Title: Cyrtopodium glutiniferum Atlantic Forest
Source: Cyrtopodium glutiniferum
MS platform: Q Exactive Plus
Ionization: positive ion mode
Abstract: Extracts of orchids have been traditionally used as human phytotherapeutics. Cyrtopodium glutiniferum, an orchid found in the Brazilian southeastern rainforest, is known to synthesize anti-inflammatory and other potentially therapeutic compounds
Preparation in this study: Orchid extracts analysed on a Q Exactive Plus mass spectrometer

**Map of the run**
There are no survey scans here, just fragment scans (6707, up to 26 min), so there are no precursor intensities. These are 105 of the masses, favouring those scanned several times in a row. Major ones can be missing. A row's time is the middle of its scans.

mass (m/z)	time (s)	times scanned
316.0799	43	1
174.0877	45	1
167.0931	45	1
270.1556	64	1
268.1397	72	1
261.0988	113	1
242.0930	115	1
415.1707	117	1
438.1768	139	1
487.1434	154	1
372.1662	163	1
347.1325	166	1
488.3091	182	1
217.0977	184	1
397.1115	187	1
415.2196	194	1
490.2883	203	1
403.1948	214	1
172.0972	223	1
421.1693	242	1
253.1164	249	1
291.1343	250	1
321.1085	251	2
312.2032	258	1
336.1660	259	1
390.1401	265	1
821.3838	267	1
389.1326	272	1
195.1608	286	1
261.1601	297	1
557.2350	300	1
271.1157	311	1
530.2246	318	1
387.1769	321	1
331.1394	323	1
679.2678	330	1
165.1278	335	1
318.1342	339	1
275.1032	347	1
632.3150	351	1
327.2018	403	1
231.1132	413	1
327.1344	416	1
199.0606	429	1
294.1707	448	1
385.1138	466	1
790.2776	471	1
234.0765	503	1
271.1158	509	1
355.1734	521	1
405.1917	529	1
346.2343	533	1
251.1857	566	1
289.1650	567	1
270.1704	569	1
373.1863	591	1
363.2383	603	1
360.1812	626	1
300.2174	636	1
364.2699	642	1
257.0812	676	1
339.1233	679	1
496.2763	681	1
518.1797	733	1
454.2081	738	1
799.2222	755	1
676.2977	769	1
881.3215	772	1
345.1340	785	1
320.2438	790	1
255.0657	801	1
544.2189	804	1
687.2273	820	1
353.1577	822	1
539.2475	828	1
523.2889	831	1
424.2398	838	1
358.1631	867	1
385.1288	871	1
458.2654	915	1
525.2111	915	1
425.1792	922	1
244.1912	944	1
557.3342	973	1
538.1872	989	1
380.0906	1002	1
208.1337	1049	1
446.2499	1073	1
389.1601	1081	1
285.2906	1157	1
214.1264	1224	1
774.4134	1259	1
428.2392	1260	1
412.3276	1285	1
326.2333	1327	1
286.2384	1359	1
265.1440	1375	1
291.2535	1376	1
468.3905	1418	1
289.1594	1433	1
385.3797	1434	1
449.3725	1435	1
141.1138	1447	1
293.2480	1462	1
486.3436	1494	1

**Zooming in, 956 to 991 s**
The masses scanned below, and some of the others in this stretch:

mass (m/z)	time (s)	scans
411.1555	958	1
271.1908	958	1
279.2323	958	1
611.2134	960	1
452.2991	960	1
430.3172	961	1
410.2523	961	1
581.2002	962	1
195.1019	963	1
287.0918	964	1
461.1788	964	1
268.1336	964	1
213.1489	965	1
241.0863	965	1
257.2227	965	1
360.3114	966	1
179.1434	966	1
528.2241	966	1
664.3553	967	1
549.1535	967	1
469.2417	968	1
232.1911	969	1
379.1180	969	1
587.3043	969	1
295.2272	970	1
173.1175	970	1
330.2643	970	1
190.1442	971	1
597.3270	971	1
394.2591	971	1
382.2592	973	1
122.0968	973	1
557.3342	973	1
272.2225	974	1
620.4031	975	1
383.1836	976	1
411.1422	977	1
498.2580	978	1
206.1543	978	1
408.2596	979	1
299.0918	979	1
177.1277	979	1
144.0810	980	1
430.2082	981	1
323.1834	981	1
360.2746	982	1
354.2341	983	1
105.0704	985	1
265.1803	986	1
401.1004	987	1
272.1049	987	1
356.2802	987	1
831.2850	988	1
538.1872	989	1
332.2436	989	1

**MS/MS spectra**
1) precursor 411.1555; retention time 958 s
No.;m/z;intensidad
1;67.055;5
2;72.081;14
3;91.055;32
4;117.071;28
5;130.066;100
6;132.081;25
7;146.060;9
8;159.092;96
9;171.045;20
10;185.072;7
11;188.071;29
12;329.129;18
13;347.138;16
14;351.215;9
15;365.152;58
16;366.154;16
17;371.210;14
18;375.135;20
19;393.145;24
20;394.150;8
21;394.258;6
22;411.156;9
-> Ion C22H23N2O6+, likely [M+H]+ of C22H22N2O6; structure open.
Chance of each structure for C22H22N2O6 [M+H]+:
O=C(O)C(Cc1c[nH]c2ccccc12)NC(=O)C(Cc1ccccc1)C(O)C(=O)O (in silico), p=10%
none of these, p=90%
Peaks:
67.055 C5H7+
72.081 C4H10N+
91.055 C7H7+
117.071 C9H9+
130.066 C9H8N+
132.081 C9H10N+
146.060 C9H8NO+
159.092 C10H11N2+
171.045 C11H7O2+
185.072 C11H9N2O+
188.071 C11H10NO2+
329.129 C21H17N2O2+
347.138 C18H21NO6+•
365.152 C21H21N2O4+ loss of CH2O2
375.135 C22H19N2O4+ loss of 2 H2O
411.156 C22H23N2O6+ precursor

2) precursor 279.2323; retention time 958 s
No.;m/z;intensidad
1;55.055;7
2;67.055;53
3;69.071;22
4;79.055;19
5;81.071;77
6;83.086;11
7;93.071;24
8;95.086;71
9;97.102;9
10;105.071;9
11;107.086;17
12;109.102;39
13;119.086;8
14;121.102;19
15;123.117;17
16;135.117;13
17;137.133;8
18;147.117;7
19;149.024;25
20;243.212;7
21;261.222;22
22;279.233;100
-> Ion formula C18H31O2+; adduct and structure open.
Peaks:
55.055 C4H7+
67.055 C5H7+
69.071 C5H9+
79.055 C6H7+
81.071 C6H9+
83.086 C6H11+
93.071 C7H9+
95.086 C7H11+
97.102 C7H13+
105.071 C8H9+
107.086 C8H11+
109.102 C8H13+
119.086 C9H11+
121.102 C9H13+
123.117 C9H15+
135.117 C10H15+
137.133 C10H17+
147.117 C11H15+
243.212 C18H27+ loss of 2 H2O
261.222 C18H29O+ loss of H2O
279.233 C18H31O2+ precursor

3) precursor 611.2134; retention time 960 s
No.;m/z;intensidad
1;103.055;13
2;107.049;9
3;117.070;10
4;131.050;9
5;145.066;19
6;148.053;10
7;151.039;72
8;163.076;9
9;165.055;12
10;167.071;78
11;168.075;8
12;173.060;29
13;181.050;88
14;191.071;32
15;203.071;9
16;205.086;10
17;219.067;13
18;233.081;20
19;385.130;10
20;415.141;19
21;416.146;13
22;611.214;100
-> Ion formula C32H35O12+; adduct and structure open.
Peaks:
103.055 C8H7+
107.049 C7H7O+
117.070 C9H9+
131.050 C9H7O+
145.066 C10H9O+
148.053 C9H8O2+•
151.039 C8H7O3+
163.076 C10H11O2+
165.055 C9H9O3+
167.071 C9H11O3+
173.060 C11H9O2+
181.050 C9H9O4+
191.071 C11H11O3+
203.071 C12H11O3+
205.086 C12H13O3+
219.067 C12H11O4+
233.081 C13H13O4+
385.130 C21H21O7+
415.141 C22H23O8+
611.214 C32H35O12+ precursor

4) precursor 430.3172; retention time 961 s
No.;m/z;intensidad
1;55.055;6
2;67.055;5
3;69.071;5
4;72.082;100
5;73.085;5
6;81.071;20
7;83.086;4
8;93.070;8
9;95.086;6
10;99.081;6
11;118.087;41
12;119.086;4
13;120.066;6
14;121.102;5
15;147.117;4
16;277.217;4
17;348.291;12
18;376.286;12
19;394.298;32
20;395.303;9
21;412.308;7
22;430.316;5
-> Ion C23H44NO6+, likely [M+H]+ of C23H43NO6; structure open.
Peaks:
55.055 C4H7+
67.055 C5H7+
69.071 C5H9+
72.082 C4H10N+
81.071 C6H9+
83.086 C6H11+
93.070 C7H9+
95.086 C7H11+
99.081 C6H11O+
118.087 C5H12NO2+
119.086 C9H11+
120.066 C4H10NO3+
121.102 C9H13+
147.117 C11H15+
348.291 C22H38NO2+
376.286 C23H38NO3+ loss of 3 H2O
394.298 C23H40NO4+ loss of 2 H2O
412.308 C23H42NO5+ loss of H2O
430.316 C23H44NO6+ precursor

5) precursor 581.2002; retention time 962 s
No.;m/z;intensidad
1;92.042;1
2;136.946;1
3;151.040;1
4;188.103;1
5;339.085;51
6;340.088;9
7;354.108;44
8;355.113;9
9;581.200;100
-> Ion C29H34NaO11+, likely [M+Na]+ of C29H34O11; structure open.
Peaks:
339.085 C17H16NaO6+
354.108 C18H19NaO6+•
581.200 C29H34NaO11+ precursor

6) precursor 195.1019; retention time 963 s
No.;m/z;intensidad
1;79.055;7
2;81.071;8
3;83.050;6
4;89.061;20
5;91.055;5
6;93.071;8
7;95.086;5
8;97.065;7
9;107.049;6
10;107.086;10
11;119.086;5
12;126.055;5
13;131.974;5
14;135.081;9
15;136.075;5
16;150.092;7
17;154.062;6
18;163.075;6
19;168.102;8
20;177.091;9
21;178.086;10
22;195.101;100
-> Ion formula C11H15O3+; adduct and structure open.
Peaks:
79.055 C6H7+
81.071 C6H9+
83.050 C5H7O+
91.055 C7H7+
93.071 C7H9+
95.086 C7H11+
97.065 C6H9O+ loss of C5H6O2
107.049 C7H7O+ loss of C4H8O2
107.086 C8H11+ loss of C3H4O3
119.086 C9H11+ loss of C2H4O3
135.081 C9H11O+ loss of C2H4O2
154.062 C8H10O3+•
163.075 C10H11O2+ loss of CH4O
195.101 C11H15O3+ precursor

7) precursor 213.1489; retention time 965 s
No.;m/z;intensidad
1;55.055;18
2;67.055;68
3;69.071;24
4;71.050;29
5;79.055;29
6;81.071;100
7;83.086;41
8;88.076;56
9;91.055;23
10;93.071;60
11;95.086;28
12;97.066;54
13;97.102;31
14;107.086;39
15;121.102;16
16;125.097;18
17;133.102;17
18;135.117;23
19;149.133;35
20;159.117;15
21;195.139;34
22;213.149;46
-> Ion formula C12H21O3+; adduct and structure open.
Peaks:
55.055 C4H7+
67.055 C5H7+
69.071 C5H9+
71.050 C4H7O+
79.055 C6H7+
81.071 C6H9+
83.086 C6H11+
91.055 C7H7+
93.071 C7H9+
95.086 C7H11+
97.066 C6H9O+
97.102 C7H13+
107.086 C8H11+
121.102 C9H13+ loss of C3H8O3
125.097 C8H13O+ loss of C4H8O2
133.102 C10H13+
135.117 C10H15+ loss of C2H6O3
149.133 C11H17+ loss of CH2O2 + H2O
159.117 C12H15+ loss of 3 H2O
195.139 C12H19O2+ loss of H2O
213.149 C12H21O3+ precursor

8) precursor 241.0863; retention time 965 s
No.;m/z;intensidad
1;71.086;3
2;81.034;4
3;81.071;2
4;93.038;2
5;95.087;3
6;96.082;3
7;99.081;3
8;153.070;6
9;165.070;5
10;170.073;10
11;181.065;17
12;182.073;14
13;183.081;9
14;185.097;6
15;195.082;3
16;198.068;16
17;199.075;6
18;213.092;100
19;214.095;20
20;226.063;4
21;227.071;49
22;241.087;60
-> Ion formula C15H13O3+; adduct and structure open.
Peaks:
153.070 C12H9+ loss of C3H4O3
165.070 C13H9+ loss of C2H4O3
181.065 C13H9O+ loss of C2H4O2
182.073 C13H10O+•
183.081 C13H11O+ loss of C2H2O2
185.097 C13H13O+ loss of C2O2
198.068 C13H10O2+•
213.092 C14H13O2+ loss of CO
227.071 C14H11O3+ loss of CH2
241.087 C15H13O3+ precursor

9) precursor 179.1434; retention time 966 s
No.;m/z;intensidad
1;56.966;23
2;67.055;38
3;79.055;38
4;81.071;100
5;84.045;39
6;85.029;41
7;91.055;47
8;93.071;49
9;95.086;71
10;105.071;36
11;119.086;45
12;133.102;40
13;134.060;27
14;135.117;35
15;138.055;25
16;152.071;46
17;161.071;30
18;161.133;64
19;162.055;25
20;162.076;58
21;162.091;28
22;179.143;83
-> Ion formula C12H19O+; adduct and structure open.
Peaks:
67.055 C5H7+
79.055 C6H7+
81.071 C6H9+ loss of C6H10O
91.055 C7H7+ loss of C5H12O
93.071 C7H9+ loss of C5H10O
95.086 C7H11+ loss of C5H8O
105.071 C8H9+ loss of C4H10O
119.086 C9H11+ loss of C3H8O
133.102 C10H13+ loss of C2H6O
135.117 C10H15+ loss of C2H4O
161.133 C12H17+ loss of H2O
179.143 C12H19O+ precursor

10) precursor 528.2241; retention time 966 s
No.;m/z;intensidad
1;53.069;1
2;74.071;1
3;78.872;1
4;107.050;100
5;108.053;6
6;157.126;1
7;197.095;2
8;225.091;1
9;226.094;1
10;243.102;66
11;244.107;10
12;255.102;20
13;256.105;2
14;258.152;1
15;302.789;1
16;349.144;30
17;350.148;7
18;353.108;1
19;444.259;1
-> Ion C28H34NO9+, likely [M+NH4]+ of C28H30O9; structure open.
Peaks:
107.050 C7H7O+
243.102 C15H15O3+

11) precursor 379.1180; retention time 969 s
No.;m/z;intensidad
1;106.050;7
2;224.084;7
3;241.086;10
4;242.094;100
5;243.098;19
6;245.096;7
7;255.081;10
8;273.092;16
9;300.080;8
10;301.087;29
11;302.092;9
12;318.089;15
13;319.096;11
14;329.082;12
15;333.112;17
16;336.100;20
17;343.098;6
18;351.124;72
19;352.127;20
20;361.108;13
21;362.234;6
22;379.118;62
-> Ion C22H19O6+, likely [M+H]+ of C22H18O6; structure open.
Peaks:
242.094 C15H14O3+•
273.092 C19H13O2+
329.082 C21H13O4+
336.100 C20H16O5+•
343.098 C22H15O4+ loss of 2 H2O
351.124 C21H19O5+ loss of CO
379.118 C22H19O6+ precursor

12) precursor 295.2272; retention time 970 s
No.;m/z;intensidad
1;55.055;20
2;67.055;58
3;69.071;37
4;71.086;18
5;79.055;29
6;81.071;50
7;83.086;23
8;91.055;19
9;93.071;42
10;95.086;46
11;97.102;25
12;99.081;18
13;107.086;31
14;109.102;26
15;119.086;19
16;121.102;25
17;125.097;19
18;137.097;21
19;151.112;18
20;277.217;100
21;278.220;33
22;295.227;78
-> Ion formula C18H31O3+; adduct and structure open.
Peaks:
55.055 C4H7+
67.055 C5H7+
69.071 C5H9+
71.086 C5H11+
79.055 C6H7+
81.071 C6H9+
83.086 C6H11+
91.055 C7H7+
93.071 C7H9+
95.086 C7H11+
97.102 C7H13+
99.081 C6H11O+
107.086 C8H11+
109.102 C8H13+
119.086 C9H11+
121.102 C9H13+
125.097 C8H13O+
137.097 C9H13O+
151.112 C10H15O+
277.217 C18H29O2+ loss of H2O
295.227 C18H31O3+ precursor

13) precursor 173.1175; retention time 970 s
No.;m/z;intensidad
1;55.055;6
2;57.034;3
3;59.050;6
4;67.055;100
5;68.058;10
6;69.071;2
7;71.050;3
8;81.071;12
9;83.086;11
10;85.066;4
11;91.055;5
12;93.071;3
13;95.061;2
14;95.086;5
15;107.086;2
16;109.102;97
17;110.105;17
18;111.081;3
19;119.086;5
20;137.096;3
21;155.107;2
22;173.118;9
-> Ion C9H17O3+, likely [M+H]+ of C9H16O3; structure open.
Chance of each structure for C9H16O3 [M+H]+:
FA 9:1+1O, O=CCCCCCCCC(=O)O, p=14%
none of these, p=86%
Peaks:
55.055 C4H7+
59.050 C3H7O+
67.055 C5H7+
81.071 C6H9+ loss of C3H8O3
83.086 C6H11+ loss of C3H6O3
91.055 C7H7+
95.086 C7H11+ loss of C2H6O3
109.102 C8H13+ loss of CH2O2 + H2O
119.086 C9H11+ loss of 3 H2O
173.118 C9H17O3+ precursor

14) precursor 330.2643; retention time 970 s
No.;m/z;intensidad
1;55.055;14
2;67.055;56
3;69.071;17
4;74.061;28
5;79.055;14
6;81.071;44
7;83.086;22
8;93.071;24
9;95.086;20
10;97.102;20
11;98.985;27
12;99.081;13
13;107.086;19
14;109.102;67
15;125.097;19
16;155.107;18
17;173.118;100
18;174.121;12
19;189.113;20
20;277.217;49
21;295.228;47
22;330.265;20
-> Ion formula C18H36NO4+; adduct and structure open.
Peaks:
55.055 C4H7+
67.055 C5H7+
69.071 C5H9+
79.055 C6H7+
81.071 C6H9+
83.086 C6H11+
93.071 C7H9+
95.086 C7H11+
97.102 C7H13+
99.081 C6H11O+
107.086 C8H11+
109.102 C8H13+
125.097 C8H13O+
155.107 C9H15O2+
173.118 C9H17O3+
189.113 C9H17O4+
277.217 C18H29O2+ loss of 2 H2O + NH3
295.228 C18H31O3+ loss of H2O + NH3
330.265 C18H36NO4+ precursor

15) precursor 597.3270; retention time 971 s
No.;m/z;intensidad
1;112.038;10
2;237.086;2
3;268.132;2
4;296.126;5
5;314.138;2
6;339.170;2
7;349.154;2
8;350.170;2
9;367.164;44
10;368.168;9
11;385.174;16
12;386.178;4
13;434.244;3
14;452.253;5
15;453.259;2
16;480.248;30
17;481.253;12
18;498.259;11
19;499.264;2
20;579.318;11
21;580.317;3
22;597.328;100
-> Ion C30H46N4NaO7+, likely [M+Na]+ of C30H46N4O7; structure open.
Peaks:
112.038 C3H7NNaO2+
237.086 C9H14N2NaO4+
268.132 C15H19NNaO2+
296.126 C13H18N3O5+
314.138 C16H21NNaO4+
339.170 C18H24N2NaO3+
349.154 C19H22N2NaO3+
350.170 C15H25N3NaO5+
385.174 C16H25N4O7+
434.244 C24H33N3NaO3+
480.248 C25H35N3NaO5+
579.318 C30H44N4NaO6+ loss of H2O
597.328 C30H46N4NaO7+ precursor

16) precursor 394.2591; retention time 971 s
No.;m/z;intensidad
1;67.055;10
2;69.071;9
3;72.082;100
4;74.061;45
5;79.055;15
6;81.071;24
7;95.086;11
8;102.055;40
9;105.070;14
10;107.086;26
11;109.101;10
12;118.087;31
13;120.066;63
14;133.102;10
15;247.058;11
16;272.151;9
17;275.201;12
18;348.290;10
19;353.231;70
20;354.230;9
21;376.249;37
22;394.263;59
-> Ion formula C22H36NO5+; adduct and structure open.
Peaks:
67.055 C5H7+
69.071 C5H9+
72.082 C4H10N+
74.061 C3H8NO+
79.055 C6H7+
81.071 C6H9+
95.086 C7H11+
102.055 C4H8NO2+
105.070 C8H9+
107.086 C8H11+
109.101 C8H13+
118.087 C5H12NO2+
120.066 C4H10NO3+
133.102 C10H13+
272.151 C13H22NO5+
354.230 C19H32NO5+ loss of C3H4
376.249 C22H34NO4+ loss of H2O
394.263 C22H36NO5+ precursor

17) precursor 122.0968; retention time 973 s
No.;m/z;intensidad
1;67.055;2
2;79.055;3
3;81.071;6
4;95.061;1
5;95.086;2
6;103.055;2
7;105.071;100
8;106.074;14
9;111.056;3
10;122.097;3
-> Ion formula C8H12N+; adduct and structure open.
Peaks:
81.071 C6H9+ loss of C2H3N
105.071 C8H9+ loss of NH3
122.097 C8H12N+ precursor

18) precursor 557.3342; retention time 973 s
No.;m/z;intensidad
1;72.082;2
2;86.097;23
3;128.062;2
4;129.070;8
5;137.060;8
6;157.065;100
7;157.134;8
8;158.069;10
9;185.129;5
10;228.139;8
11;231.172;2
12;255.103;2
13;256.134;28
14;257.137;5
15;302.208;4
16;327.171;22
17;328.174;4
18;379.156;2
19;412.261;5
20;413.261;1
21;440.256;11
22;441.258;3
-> Ion C30H45N4O6+, likely [M+H]+ of C30H44N4O6; structure open.
Peaks:
86.097 C5H12N+
129.070 C10H9+
137.060 C8H9O2+
157.065 C11H9O+
157.134 C8H17N2O+
185.129 C9H17N2O2+
228.139 C15H18NO+
256.134 C16H18NO2+
327.171 C19H23N2O3+
412.261 C24H34N3O3+
440.256 C25H34N3O4+

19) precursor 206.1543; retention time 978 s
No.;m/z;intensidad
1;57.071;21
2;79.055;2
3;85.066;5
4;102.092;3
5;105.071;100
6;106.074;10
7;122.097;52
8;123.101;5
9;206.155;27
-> Ion C13H20NO+, likely [M+H]+ of C13H19NO; structure open.
Chance of each structure for C13H19NO [M+H]+:
N-(2-phenylethyl)pentanamide, CCCCC(=O)NCCc1ccccc1, p=19%
3-methyl-n-(2-phenylethyl)butanamide, CC(C)CC(=O)NCCc1ccccc1, p=19%
2-Methylbutyric acid 2-phenylethylamide, CCC(C)C(=O)NCCc1ccccc1, p=3%
none of these, p=59%
Peaks:
57.071 C4H9+
85.066 C5H9O+
105.071 C8H9+
122.097 C8H12N+ loss of C5H8O
206.155 C13H20NO+ precursor

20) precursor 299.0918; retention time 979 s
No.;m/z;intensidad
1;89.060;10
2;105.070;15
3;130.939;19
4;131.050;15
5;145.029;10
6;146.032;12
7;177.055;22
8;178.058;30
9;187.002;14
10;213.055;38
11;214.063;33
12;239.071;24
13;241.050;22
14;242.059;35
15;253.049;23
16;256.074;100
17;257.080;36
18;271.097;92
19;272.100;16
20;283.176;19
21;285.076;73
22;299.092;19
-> Ion formula C17H15O5+; adduct and structure open.
Peaks:
105.070 C8H9+
131.050 C9H7O+
145.029 C9H5O2+
177.055 C10H9O3+
213.055 C13H9O3+ loss of C4H6O2
214.063 C13H10O3+•
239.071 C15H11O3+ loss of C2H4O2
241.050 C14H9O4+ loss of C3H6O
242.059 C14H10O4+•
256.074 C15H12O4+•
271.097 C16H15O4+ loss of CO
285.076 C16H13O5+ loss of CH2
299.092 C17H15O5+ precursor

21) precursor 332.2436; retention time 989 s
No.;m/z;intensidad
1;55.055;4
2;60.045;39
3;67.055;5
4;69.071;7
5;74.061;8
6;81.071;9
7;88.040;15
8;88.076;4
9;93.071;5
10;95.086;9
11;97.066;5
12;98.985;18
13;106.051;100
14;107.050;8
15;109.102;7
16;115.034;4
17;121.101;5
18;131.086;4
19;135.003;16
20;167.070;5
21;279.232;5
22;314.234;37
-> Ion C17H34NO5+, likely [M+H]+ of C17H33NO5; structure open.
Peaks:
55.055 C4H7+
60.045 C2H6NO+
67.055 C5H7+
69.071 C5H9+
74.061 C3H8NO+
81.071 C6H9+
88.040 C3H6NO2+
93.071 C7H9+
95.086 C7H11+
97.066 C6H9O+
106.051 C3H8NO3+
107.050 C7H7O+
109.102 C8H13+
121.101 C9H13+
167.070 C9H11O3+
314.234 C17H32NO4+ loss of H2O

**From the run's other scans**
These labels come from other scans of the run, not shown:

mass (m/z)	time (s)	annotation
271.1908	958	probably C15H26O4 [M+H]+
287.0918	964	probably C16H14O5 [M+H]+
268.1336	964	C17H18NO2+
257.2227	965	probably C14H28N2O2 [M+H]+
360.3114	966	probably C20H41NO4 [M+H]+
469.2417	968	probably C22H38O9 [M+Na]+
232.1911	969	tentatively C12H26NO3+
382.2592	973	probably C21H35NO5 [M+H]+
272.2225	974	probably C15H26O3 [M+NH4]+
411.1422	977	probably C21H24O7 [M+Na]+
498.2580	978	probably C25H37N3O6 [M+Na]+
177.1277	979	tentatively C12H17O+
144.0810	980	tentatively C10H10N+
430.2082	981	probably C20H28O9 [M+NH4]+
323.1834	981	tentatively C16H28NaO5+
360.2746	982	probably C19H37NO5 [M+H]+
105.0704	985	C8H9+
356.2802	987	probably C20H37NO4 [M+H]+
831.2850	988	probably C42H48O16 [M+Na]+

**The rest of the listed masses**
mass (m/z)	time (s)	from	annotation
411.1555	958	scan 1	probably C22H22N2O6 [M+H]+
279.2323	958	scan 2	C18H31O2+
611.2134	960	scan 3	C32H35O12+
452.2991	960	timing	probably [M+Na]+ of the molecule that gives 430.3172 (C23H43NO6)
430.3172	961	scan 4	probably C23H43NO6 [M+H]+
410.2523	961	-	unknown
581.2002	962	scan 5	probably C29H34O11 [M+Na]+
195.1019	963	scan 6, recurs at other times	C11H15O3+ (perhaps background, or a peak's tail)
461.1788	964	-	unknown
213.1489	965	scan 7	C12H21O3+
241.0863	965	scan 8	C15H13O3+
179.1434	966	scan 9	C12H19O+
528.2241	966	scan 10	probably C28H30O9 [M+NH4]+
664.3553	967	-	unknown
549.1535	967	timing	probably [M+K]+ of the molecule that gives 528.2241 (C28H30O9)
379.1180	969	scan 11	probably C22H18O6 [M+H]+
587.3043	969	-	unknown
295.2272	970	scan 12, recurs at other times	C18H31O3+ (perhaps background, or a peak's tail)
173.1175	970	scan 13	probably C9H16O3 [M+H]+
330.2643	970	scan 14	C18H36NO4+
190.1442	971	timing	probably [M+NH4]+ of the molecule that gives 173.1175 (C9H16O3)
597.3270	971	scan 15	probably C30H46N4O7 [M+Na]+
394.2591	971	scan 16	C22H36NO5+
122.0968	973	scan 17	C8H12N+
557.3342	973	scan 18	probably C30H44N4O6 [M+H]+
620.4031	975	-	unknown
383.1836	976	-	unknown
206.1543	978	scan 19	probably C13H19NO [M+H]+
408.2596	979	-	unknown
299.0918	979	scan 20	C17H15O5+
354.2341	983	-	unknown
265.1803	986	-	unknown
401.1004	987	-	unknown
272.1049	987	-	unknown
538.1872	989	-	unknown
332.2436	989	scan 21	probably C17H33NO5 [M+H]+

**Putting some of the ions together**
- At 961 s, 2 masses probably come from one molecule, C23H43NO6: 430.3172 [M+H]+ and 452.2991 [M+Na]+.
- At 966 s, 2 masses probably come from one molecule, C28H30O9: 528.2241 [M+NH4]+ and 549.1535 [M+K]+.
- At 970 s, 2 masses probably come from one molecule, C9H16O3: 173.1175 [M+H]+ and 190.1442 [M+NH4]+.